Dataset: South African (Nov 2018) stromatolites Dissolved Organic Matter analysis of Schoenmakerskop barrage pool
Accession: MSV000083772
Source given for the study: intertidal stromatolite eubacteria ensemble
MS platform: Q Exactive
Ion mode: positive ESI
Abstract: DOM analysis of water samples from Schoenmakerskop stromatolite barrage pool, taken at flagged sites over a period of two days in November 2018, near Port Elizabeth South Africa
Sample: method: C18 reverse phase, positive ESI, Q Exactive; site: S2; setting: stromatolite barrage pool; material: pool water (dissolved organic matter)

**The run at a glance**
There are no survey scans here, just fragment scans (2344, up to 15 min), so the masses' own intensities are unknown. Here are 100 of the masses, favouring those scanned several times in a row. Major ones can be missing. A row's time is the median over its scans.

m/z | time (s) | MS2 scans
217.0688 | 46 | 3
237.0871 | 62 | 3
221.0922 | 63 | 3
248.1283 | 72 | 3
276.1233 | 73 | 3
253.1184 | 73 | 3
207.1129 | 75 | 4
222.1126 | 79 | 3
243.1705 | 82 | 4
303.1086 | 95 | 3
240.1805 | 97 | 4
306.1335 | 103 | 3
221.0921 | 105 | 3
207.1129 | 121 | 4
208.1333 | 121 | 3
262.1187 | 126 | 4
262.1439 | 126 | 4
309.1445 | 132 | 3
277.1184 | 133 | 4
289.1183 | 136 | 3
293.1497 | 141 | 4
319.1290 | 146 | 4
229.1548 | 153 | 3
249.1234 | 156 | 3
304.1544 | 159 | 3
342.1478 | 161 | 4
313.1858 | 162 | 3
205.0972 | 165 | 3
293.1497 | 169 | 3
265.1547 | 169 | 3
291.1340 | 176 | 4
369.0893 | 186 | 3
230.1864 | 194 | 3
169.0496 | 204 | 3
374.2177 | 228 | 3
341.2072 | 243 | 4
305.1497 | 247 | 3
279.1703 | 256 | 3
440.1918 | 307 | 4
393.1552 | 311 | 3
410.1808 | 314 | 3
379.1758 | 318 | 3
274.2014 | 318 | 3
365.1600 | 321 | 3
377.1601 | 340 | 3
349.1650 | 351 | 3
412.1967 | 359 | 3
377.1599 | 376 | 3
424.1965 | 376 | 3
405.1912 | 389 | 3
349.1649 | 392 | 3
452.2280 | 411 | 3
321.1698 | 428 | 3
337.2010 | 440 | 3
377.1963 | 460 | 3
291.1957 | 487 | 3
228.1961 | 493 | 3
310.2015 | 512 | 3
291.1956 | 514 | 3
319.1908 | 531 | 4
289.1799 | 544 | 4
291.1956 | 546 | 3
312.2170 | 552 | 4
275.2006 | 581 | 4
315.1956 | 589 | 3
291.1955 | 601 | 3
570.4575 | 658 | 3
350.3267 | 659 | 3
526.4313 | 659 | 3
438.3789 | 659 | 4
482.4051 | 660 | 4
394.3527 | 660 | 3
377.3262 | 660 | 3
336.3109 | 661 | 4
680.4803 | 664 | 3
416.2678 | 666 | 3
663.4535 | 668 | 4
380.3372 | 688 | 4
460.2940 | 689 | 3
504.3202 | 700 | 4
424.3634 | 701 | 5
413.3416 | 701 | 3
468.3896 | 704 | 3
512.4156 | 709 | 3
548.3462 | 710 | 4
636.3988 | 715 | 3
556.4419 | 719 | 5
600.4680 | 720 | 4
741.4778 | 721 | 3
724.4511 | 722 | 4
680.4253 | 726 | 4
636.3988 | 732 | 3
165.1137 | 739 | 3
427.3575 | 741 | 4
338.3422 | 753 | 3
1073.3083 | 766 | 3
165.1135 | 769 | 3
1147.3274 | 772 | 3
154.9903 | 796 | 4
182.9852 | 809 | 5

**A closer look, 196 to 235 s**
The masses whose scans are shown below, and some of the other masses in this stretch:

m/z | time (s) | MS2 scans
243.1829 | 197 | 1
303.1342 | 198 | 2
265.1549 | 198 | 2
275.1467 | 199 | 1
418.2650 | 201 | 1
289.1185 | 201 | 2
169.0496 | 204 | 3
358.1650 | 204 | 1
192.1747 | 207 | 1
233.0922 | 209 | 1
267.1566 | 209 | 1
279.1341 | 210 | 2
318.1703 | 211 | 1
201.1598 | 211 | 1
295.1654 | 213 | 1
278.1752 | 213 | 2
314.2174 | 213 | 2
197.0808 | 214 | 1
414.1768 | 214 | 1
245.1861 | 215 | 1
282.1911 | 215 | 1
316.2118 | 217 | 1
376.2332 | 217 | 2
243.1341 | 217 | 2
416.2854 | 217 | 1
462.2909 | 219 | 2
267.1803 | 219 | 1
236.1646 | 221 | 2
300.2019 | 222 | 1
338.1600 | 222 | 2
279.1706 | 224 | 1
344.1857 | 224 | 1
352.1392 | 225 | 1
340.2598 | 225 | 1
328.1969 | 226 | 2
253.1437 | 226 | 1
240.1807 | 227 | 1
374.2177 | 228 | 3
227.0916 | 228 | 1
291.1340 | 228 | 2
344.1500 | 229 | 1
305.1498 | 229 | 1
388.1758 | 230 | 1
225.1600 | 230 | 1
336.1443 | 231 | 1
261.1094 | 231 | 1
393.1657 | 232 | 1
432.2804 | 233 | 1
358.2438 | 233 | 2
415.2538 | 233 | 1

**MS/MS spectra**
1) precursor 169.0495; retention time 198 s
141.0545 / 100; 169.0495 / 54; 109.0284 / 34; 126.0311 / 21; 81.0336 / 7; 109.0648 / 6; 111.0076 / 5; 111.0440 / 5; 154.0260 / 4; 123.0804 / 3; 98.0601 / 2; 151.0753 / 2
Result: C8H9O4+; most likely C8H8O4 as [M+H]+. No structure assigned. Confidence 0.83.
Peak assignments:
81.0336 C5H5O+ (C3H4O3 lost)
109.0284 C6H5O2+ (C2H4O2 lost)
111.0076 C5H3O3+ (C3H6O lost)
111.0440 C6H7O2+ (C2H2O2 lost)
126.0311 C6H6O3+•
141.0545 C7H9O3+ (CO lost)
169.0495 precursor

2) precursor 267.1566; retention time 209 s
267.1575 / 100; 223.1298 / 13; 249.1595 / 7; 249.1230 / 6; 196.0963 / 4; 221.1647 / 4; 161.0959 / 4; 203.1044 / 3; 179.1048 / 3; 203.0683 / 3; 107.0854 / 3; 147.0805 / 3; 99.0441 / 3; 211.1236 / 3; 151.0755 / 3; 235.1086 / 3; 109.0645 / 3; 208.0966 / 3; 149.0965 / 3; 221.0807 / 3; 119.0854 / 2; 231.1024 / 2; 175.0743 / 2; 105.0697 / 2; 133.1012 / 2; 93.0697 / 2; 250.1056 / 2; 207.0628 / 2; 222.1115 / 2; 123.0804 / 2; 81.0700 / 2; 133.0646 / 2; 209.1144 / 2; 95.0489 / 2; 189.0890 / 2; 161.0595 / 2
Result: Small ions: 99.0441 C5H7O2+, 81.0700 C6H9+.

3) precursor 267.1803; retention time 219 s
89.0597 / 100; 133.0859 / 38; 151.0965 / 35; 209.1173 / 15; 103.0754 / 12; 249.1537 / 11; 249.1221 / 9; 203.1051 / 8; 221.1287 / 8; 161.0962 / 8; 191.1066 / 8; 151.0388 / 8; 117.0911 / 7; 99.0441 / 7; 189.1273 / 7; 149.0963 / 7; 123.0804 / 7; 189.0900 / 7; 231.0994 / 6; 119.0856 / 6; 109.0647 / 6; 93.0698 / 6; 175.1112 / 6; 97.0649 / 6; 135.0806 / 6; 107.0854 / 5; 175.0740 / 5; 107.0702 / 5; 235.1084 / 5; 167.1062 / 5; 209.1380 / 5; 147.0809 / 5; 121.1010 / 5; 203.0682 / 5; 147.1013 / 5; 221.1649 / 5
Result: Candidate ion formulas, none certain: C12H27O6+, score 0.52. If right, neutral C12H26O6, [M+H]+. If C12H27O6+: assigned product ions: 209.1380 C9H21O5+, 167.1062 C10H15O2+, 151.0965 C6H15O4+, 149.0963 C10H13O+, 147.1013 C7H15O3+, 135.0806 C9H11O+, 133.0859 C6H13O3+, 123.0804 C8H11O+, 119.0856 C9H11+, 117.0911 C6H13O2+, 109.0647 C7H9O+, 107.0854 C8H11+, 107.0702 C4H11O3+, 103.0754 C5H11O2+, 99.0441 C5H7O2+, 97.0649 C6H9O+, 93.0698 C7H9+, 89.0597 C4H9O2+.

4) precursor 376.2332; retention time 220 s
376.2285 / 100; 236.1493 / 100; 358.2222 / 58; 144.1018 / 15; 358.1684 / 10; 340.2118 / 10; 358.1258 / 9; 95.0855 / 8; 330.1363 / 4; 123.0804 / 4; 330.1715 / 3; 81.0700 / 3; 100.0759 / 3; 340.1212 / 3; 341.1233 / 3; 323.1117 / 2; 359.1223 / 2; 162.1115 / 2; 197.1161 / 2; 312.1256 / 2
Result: Candidate ion formulas, none certain: C18H34NO7+, score 0.95. If right, neutral C18H33NO7, [M+H]+. If C18H34NO7+: peaks explained: 358.2222 C18H32NO6+, 340.2118 C18H30NO5+, 236.1493 C10H22NO5+, 144.1018 C7H14NO2+, 95.0855 C7H11+. Mass differences fit H2O to 358.2222.

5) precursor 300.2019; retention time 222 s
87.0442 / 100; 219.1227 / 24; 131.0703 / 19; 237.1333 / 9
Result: Tentatively Hexaethylene glycol, OCCOCCOCCOCCOCCOCCO (C12H26O7, [M+NH4]+). Confidence 0.53.
Peak assignments:
87.0442 C4H7O2+
131.0703 C6H11O3+
219.1227 C10H19O5+
237.1333 C10H21O6+
Candidates for C12H26O7 [M+NH4]+, with the chance of each:
53% Hexaethylene glycol, OCCOCCOCCOCCOCCOCCO
47% something else

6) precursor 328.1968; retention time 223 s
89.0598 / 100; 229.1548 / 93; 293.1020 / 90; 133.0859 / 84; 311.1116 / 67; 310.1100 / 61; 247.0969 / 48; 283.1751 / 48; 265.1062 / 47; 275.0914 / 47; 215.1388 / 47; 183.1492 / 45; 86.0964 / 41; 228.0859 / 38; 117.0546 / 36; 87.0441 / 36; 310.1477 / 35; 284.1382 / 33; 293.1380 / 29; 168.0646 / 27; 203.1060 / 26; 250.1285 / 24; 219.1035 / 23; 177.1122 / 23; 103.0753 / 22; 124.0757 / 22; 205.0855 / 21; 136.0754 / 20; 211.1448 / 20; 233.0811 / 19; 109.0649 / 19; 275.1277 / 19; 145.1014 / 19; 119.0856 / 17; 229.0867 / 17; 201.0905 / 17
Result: Composition C13H30NO8+; not identified further. A better scan would help confirm this.

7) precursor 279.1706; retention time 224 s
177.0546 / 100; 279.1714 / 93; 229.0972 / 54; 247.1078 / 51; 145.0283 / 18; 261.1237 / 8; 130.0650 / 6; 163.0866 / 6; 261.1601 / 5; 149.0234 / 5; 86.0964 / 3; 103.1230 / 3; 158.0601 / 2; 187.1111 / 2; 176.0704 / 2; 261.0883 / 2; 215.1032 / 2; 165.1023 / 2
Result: Tentatively Feruloylcadaverine, COc1cc(C=CC(=O)NCCCCCN)ccc1O or a related isomer (C15H22N2O3, [M+H]+). Confidence 0.50.
Peak assignments:
130.0650 C9H8N+
145.0283 C9H5O2+
149.0234 C8H5O3+
163.0866 C9H11N2O+
177.0546 C10H9O3+
261.1601 C15H21N2O2+ (H2O lost)
279.1714 precursor
Candidates for C15H22N2O3 [M+H]+, with the chance of each:
26% Feruloylcadaverine, COc1cc(C=CC(=O)NCCCCCN)ccc1O
74% something else

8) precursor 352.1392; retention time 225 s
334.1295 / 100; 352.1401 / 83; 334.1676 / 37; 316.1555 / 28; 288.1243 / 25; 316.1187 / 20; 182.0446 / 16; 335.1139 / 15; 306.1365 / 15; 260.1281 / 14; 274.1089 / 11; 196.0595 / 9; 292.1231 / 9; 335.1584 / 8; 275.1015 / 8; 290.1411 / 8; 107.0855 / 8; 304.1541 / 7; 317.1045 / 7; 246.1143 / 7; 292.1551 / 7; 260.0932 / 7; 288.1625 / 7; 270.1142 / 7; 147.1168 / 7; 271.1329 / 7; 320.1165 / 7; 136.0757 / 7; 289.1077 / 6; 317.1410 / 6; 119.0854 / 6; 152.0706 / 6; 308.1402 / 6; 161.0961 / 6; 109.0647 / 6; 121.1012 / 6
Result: Composition C17H22NO7+; not identified further.

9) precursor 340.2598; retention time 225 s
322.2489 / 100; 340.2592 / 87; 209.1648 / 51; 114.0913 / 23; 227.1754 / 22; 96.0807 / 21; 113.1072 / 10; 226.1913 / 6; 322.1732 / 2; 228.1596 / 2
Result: [M+H]+ of C18H33N3O3, probably O=C1CCCCCNC(=O)CCCCCNC(=O)CCCCCN1. Confidence 0.75.
Peak assignments:
96.0807 C6H10N+
113.1072 C6H13N2+
114.0913 C6H12NO+
209.1648 C12H21N2O+
226.1913 C12H24N3O+
227.1754 C12H23N2O2+
322.2489 C18H32N3O2+ (H2O lost)
340.2592 precursor
Candidates for C18H33N3O3 [M+H]+, with the chance of each:
75% O=C1CCCCCNC(=O)CCCCCNC(=O)CCCCCN1
25% something else

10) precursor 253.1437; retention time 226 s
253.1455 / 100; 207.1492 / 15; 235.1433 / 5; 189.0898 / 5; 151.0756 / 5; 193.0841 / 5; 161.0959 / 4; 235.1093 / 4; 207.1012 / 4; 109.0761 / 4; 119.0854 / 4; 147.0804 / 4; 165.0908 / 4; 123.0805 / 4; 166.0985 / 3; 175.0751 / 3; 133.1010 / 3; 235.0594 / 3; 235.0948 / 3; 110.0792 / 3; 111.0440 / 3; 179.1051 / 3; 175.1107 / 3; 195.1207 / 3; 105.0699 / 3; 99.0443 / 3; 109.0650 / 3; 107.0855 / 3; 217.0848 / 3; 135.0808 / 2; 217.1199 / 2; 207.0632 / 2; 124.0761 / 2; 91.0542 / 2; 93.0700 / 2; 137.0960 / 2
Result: Mass differences fit C2H6O to 207.1012, C6H10O4 to 107.0855. Small ions: 165.0908 C10H13O2+, 151.0756 C9H11O2+, 137.0960 C9H13O+, 135.0808 C9H11O+, 133.1010 C10H13+, 123.0805 C8H11O+, 119.0854 C9H11+, 111.0440 C6H7O2+, 109.0761 C6H9N2+, 109.0650 C7H9O+, 107.0855 C8H11+, 105.0699 C8H9+, 99.0443 C5H7O2+, 93.0700 C7H9+, 91.0542 C7H7+. Often a marker: 91.0542 (benzyl or tropylium); isomers are possible.

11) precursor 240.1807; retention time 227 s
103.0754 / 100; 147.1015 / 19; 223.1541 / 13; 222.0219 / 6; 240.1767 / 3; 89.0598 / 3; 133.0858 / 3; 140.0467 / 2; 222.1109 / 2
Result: Best structure, with high confidence: Tetraglyme, COCCOCCOCCOCCOC (C10H22O5, [M+NH4]+). Confidence 0.96. Likely class: Organooxygen compounds.
Peak assignments:
103.0754 C5H11O2+ from *CCOCCOC
147.1015 C7H15O3+ from *CCOCCOCCOC
223.1541 C10H23O5+ (NH3 lost)
Candidates for C10H22O5 [M+NH4]+, with the chance of each:
96% Tetraglyme, COCCOCCOCCOCCOC
4% something else

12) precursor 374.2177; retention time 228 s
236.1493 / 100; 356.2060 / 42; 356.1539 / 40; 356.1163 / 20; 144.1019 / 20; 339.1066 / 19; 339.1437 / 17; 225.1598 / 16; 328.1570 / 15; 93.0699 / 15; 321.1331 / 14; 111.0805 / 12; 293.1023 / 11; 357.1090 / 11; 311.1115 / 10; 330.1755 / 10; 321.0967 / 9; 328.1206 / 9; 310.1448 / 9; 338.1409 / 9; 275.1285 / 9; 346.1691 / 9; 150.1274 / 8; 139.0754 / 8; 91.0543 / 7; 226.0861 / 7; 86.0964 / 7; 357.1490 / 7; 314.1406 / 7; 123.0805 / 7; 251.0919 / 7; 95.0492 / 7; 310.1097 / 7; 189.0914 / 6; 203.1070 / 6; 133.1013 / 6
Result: Mass differences fit H2O to 356.2060. Small ions: 150.1274 C10H16N+, 144.1019 C7H14NO2+, 139.0754 C8H11O2+, 133.1013 C10H13+, 123.0805 C8H11O+, 111.0805 C7H11O+, 95.0492 C6H7O+, 93.0699 C7H9+, 91.0543 C7H7+, 86.0964 C5H12N+.

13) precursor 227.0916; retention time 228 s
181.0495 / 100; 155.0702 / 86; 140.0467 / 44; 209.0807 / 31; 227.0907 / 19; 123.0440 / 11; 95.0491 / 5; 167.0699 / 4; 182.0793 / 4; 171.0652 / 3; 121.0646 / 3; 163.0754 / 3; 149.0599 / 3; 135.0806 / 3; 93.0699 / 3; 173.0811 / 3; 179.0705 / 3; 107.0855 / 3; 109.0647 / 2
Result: Tentatively COc1cc(C(=O)CCO)cc(OC)c1O or a related isomer (C11H14O5, [M+H]+). Confidence 0.50. Likely class: Organooxygen compounds.
Peak assignments:
95.0491 C6H7O+
123.0440 C7H7O2+
140.0467 C7H8O3+•
155.0702 C8H11O3+ (C3H4O2 lost)
167.0699 C9H11O3+ (C2H4O2 lost)
181.0495 C9H9O4+ (C2H6O lost)
209.0807 C11H13O4+ (H2O lost)
227.0907 precursor
Candidates for C11H14O5 [M+H]+, with the chance of each:
40% COc1cc(C(=O)CCO)cc(OC)c1O
60% something else

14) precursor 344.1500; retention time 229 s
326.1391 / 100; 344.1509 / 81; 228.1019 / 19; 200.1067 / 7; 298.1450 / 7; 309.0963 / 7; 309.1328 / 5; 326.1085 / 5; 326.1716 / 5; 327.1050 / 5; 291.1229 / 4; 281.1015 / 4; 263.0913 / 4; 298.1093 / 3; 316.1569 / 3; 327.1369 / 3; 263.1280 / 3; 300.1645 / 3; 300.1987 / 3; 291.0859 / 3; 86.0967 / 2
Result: Tentative composition C19H22NO5+. Confidence 0.53.
Peak assignments:
200.1067 C13H14NO+
228.1019 C14H14NO2+
291.1229 C16H19O5+ (C3H3N lost)
326.1391 C19H20NO4+ (H2O lost)
344.1509 precursor

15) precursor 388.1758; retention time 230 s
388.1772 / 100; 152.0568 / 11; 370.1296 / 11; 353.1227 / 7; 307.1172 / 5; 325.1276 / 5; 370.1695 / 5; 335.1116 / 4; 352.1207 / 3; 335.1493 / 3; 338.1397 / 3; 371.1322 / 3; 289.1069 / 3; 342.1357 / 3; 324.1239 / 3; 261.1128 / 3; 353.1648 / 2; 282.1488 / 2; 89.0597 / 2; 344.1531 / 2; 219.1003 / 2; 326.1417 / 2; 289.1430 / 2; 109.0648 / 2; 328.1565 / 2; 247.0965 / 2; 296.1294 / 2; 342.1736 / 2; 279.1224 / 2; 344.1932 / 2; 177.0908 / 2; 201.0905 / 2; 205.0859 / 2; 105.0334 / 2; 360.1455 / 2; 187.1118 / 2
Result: Small ions: 109.0648 C7H9O+, 89.0597 C4H9O2+. Often a marker: 89.0597 (polyethylene glycol unit); isomers are possible.

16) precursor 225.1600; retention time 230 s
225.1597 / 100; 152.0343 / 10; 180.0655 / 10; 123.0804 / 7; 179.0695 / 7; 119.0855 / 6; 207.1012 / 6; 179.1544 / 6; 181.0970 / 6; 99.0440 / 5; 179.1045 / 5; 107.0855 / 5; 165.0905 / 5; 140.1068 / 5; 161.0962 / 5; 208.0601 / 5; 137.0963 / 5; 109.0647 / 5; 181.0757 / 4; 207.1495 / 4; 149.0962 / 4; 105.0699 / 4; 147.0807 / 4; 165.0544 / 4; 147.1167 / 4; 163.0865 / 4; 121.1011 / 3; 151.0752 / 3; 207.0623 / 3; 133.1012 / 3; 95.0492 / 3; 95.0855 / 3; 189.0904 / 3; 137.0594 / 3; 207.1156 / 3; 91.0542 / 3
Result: C12H21N2O2+; most likely C12H20N2O2 as [M+H]+. No structure assigned. A better scan would help confirm this. Confidence 0.77.
Peak assignments:
91.0542 C7H7+
95.0492 C6H7O+
95.0855 C7H11+
99.0440 C5H7O2+
105.0699 C8H9+
107.0855 C8H11+
109.0647 C7H9O+
119.0855 C9H11+
123.0804 C8H11O+
133.1012 C10H13+ (C2H8N2O2 lost)
137.0594 C8H9O2+ (C4H12N2 lost)
137.0963 C9H13O+ (C3H8N2O lost)
140.1068 C8H14NO+ (C4H7NO lost)
147.0807 C10H11O+
147.1167 C11H15+ (CH6N2O2 lost)
149.0962 C10H13O+ (C2H8N2O lost)
151.0752 C9H11O2+ (C3H10N2 lost)
161.0962 C11H13O+
163.0865 C9H11N2O+
165.0905 C10H13O2+ (C2H8N2 lost)
179.1544 C11H19N2+ (CH2O2 lost)
181.0970 C9H13N2O2+ (C3H8 lost)
207.1495 C12H19N2O+ (H2O lost)
225.1597 precursor
Candidates for C12H20N2O2 [M+H]+, with the chance of each:
10% 1-[4-(2-oxopyrrolidin-1-yl)butyl]pyrrolidin-2-one, O=C1CCCN1CCCCN1CCCC1=O
6% N-[4-[[(E)-but-2-enoyl]amino]butyl]but-2-enamide, CC=CC(=O)NCCCCNC(=O)C=CC
84% something else

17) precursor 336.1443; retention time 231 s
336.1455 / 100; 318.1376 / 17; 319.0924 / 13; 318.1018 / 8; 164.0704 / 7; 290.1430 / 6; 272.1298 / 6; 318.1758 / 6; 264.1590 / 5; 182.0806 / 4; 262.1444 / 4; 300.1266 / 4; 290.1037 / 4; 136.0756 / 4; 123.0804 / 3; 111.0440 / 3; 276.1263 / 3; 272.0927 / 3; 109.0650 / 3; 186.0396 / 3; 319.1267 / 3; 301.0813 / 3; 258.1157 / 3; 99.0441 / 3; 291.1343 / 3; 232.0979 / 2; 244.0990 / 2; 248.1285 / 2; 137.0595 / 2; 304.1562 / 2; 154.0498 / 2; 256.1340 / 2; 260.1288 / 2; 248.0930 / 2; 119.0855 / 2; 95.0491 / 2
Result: Tentative composition C17H22NO6+. The call may need more than this one scan.

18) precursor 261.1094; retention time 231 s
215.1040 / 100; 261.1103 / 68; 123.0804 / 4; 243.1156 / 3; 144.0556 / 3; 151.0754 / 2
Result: Elutes with scan 11, and the two masses fit one molecule, C10H22O5, as [M+NH4]+ there and [M+K]+ here. Going by this scan only: Mass differences fit CH2O2 to 215.1040.

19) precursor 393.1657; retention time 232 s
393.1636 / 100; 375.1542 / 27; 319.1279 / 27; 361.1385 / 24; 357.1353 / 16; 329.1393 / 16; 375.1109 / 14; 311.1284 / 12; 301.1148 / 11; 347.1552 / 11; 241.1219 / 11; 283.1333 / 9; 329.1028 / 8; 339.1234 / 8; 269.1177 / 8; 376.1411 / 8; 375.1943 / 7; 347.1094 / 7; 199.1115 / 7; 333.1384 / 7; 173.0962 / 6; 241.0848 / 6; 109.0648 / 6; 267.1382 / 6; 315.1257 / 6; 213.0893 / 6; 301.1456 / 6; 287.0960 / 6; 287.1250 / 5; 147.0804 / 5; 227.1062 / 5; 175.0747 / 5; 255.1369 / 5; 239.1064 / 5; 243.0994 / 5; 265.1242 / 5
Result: Tentative composition C19H25N2O7+. A better scan would help confirm this. Confidence 0.77.
Peak assignments:
109.0648 C7H9O+
147.0804 C10H11O+
173.0962 C12H13O+
175.0747 C11H11O2+
199.1115 C14H15O+
227.1062 C15H15O2+
239.1064 C16H15O2+
241.0848 C15H13O3+
241.1219 C16H17O2+
255.1369 C17H19O2+
267.1382 C18H19O2+
269.1177 C17H17O3+
283.1333 C18H19O3+
301.1148 C13H19NO7+•
319.1279 C16H19N2O5+ (C3H6O2 lost)
329.1028 C18H17O6+
361.1385 C18H21N2O6+ (CH4O lost)
375.1542 C19H23N2O6+ (H2O lost)
393.1636 precursor

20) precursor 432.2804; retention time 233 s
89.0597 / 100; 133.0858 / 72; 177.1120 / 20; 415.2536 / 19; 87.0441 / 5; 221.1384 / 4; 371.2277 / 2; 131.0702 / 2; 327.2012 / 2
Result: [M+NH4]+ of C18H38O10, probably Nonaethylene glycol, OCCOCCOCCOCCOCCOCCOCCOCCOCCO. Confidence 0.88. Likely class: Organooxygen compounds.
Peak assignments:
87.0441 C4H7O2+
89.0597 C4H9O2+ from *CCOCCO
133.0858 C6H13O3+ from *CCOCCOCCO
177.1120 C8H17O4+ from *CCOCCOCCOCCO
415.2536 C18H39O10+ (NH3 lost)
Candidates for C18H38O10 [M+NH4]+, with the chance of each:
88% Nonaethylene glycol, OCCOCCOCCOCCOCCOCCOCCOCCOCCO
12% something else

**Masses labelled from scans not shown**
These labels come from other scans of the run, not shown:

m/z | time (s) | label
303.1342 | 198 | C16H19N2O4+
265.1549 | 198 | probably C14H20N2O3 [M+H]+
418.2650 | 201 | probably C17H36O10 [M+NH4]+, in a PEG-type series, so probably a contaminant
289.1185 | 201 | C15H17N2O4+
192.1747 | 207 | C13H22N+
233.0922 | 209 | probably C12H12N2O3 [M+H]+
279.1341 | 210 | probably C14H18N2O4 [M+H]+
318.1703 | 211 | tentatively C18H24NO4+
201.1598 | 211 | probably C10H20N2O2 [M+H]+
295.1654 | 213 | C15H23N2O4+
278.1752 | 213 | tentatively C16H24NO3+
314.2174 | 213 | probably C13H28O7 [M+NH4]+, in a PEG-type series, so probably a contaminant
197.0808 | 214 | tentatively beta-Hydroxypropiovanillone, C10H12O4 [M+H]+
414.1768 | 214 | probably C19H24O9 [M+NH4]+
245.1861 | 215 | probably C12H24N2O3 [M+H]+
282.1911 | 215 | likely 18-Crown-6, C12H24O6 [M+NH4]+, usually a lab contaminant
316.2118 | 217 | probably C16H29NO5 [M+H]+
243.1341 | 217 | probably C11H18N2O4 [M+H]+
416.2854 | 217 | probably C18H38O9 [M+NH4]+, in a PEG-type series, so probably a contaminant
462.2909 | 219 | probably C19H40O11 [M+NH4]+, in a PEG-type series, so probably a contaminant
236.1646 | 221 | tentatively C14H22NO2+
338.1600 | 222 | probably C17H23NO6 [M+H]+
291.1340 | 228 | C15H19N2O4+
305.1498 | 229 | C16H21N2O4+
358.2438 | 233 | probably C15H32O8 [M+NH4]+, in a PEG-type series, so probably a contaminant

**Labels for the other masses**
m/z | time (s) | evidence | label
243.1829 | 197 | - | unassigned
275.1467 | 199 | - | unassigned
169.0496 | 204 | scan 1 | probably C8H8O4 [M+H]+
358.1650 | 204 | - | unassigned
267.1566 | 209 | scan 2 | unassigned
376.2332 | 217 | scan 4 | unassigned
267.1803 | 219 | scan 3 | unassigned
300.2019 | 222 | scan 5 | tentatively Hexaethylene glycol, C12H26O7 [M+NH4]+, usually a lab contaminant
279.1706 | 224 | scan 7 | tentatively Feruloylcadaverine or an isomer, C15H22N2O3 [M+H]+
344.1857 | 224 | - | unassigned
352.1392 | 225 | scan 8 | probably C17H22NO7+
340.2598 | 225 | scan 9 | likely O=C1CCCCCNC(=O)CCCCCNC(=O)CCCCCN1, C18H33N3O3 [M+H]+, usually a lab contaminant
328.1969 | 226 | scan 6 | probably C13H30NO8+, in a PEG-type series, so probably a contaminant
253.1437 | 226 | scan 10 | unassigned
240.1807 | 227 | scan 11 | Tetraglyme, C10H22O5 [M+NH4]+, usually a lab contaminant
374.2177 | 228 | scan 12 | unassigned
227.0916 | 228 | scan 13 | tentatively COc1cc(C(=O)CCO)cc(OC)c1O or an isomer, C11H14O5 [M+H]+
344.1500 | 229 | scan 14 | tentatively C19H22NO5+
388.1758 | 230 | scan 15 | unassigned
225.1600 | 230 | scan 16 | probably C12H20N2O2 [M+H]+
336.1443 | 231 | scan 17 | tentatively C17H22NO6+
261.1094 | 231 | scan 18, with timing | probably [M+K]+ of the molecule that gives 240.1807 (Tetraglyme), usually a lab contaminant
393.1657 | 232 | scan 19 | tentatively C19H25N2O7+
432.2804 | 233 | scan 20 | likely Nonaethylene glycol, C18H38O10 [M+NH4]+, usually a lab contaminant
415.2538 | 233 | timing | probably [M+H]+ of the molecule that gives 432.2804 (likely Nonaethylene glycol), usually a lab contaminant

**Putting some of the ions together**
- At 227 s, 2 masses probably come from one molecule, Tetraglyme (C10H22O5), usually a lab contaminant: 240.1807 [M+NH4]+ and 261.1094 [M+K]+.
- At 233 s, 2 masses probably come from one molecule, likely Nonaethylene glycol (C18H38O10), usually a lab contaminant: 432.2804 [M+NH4]+ and 415.2538 [M+H]+.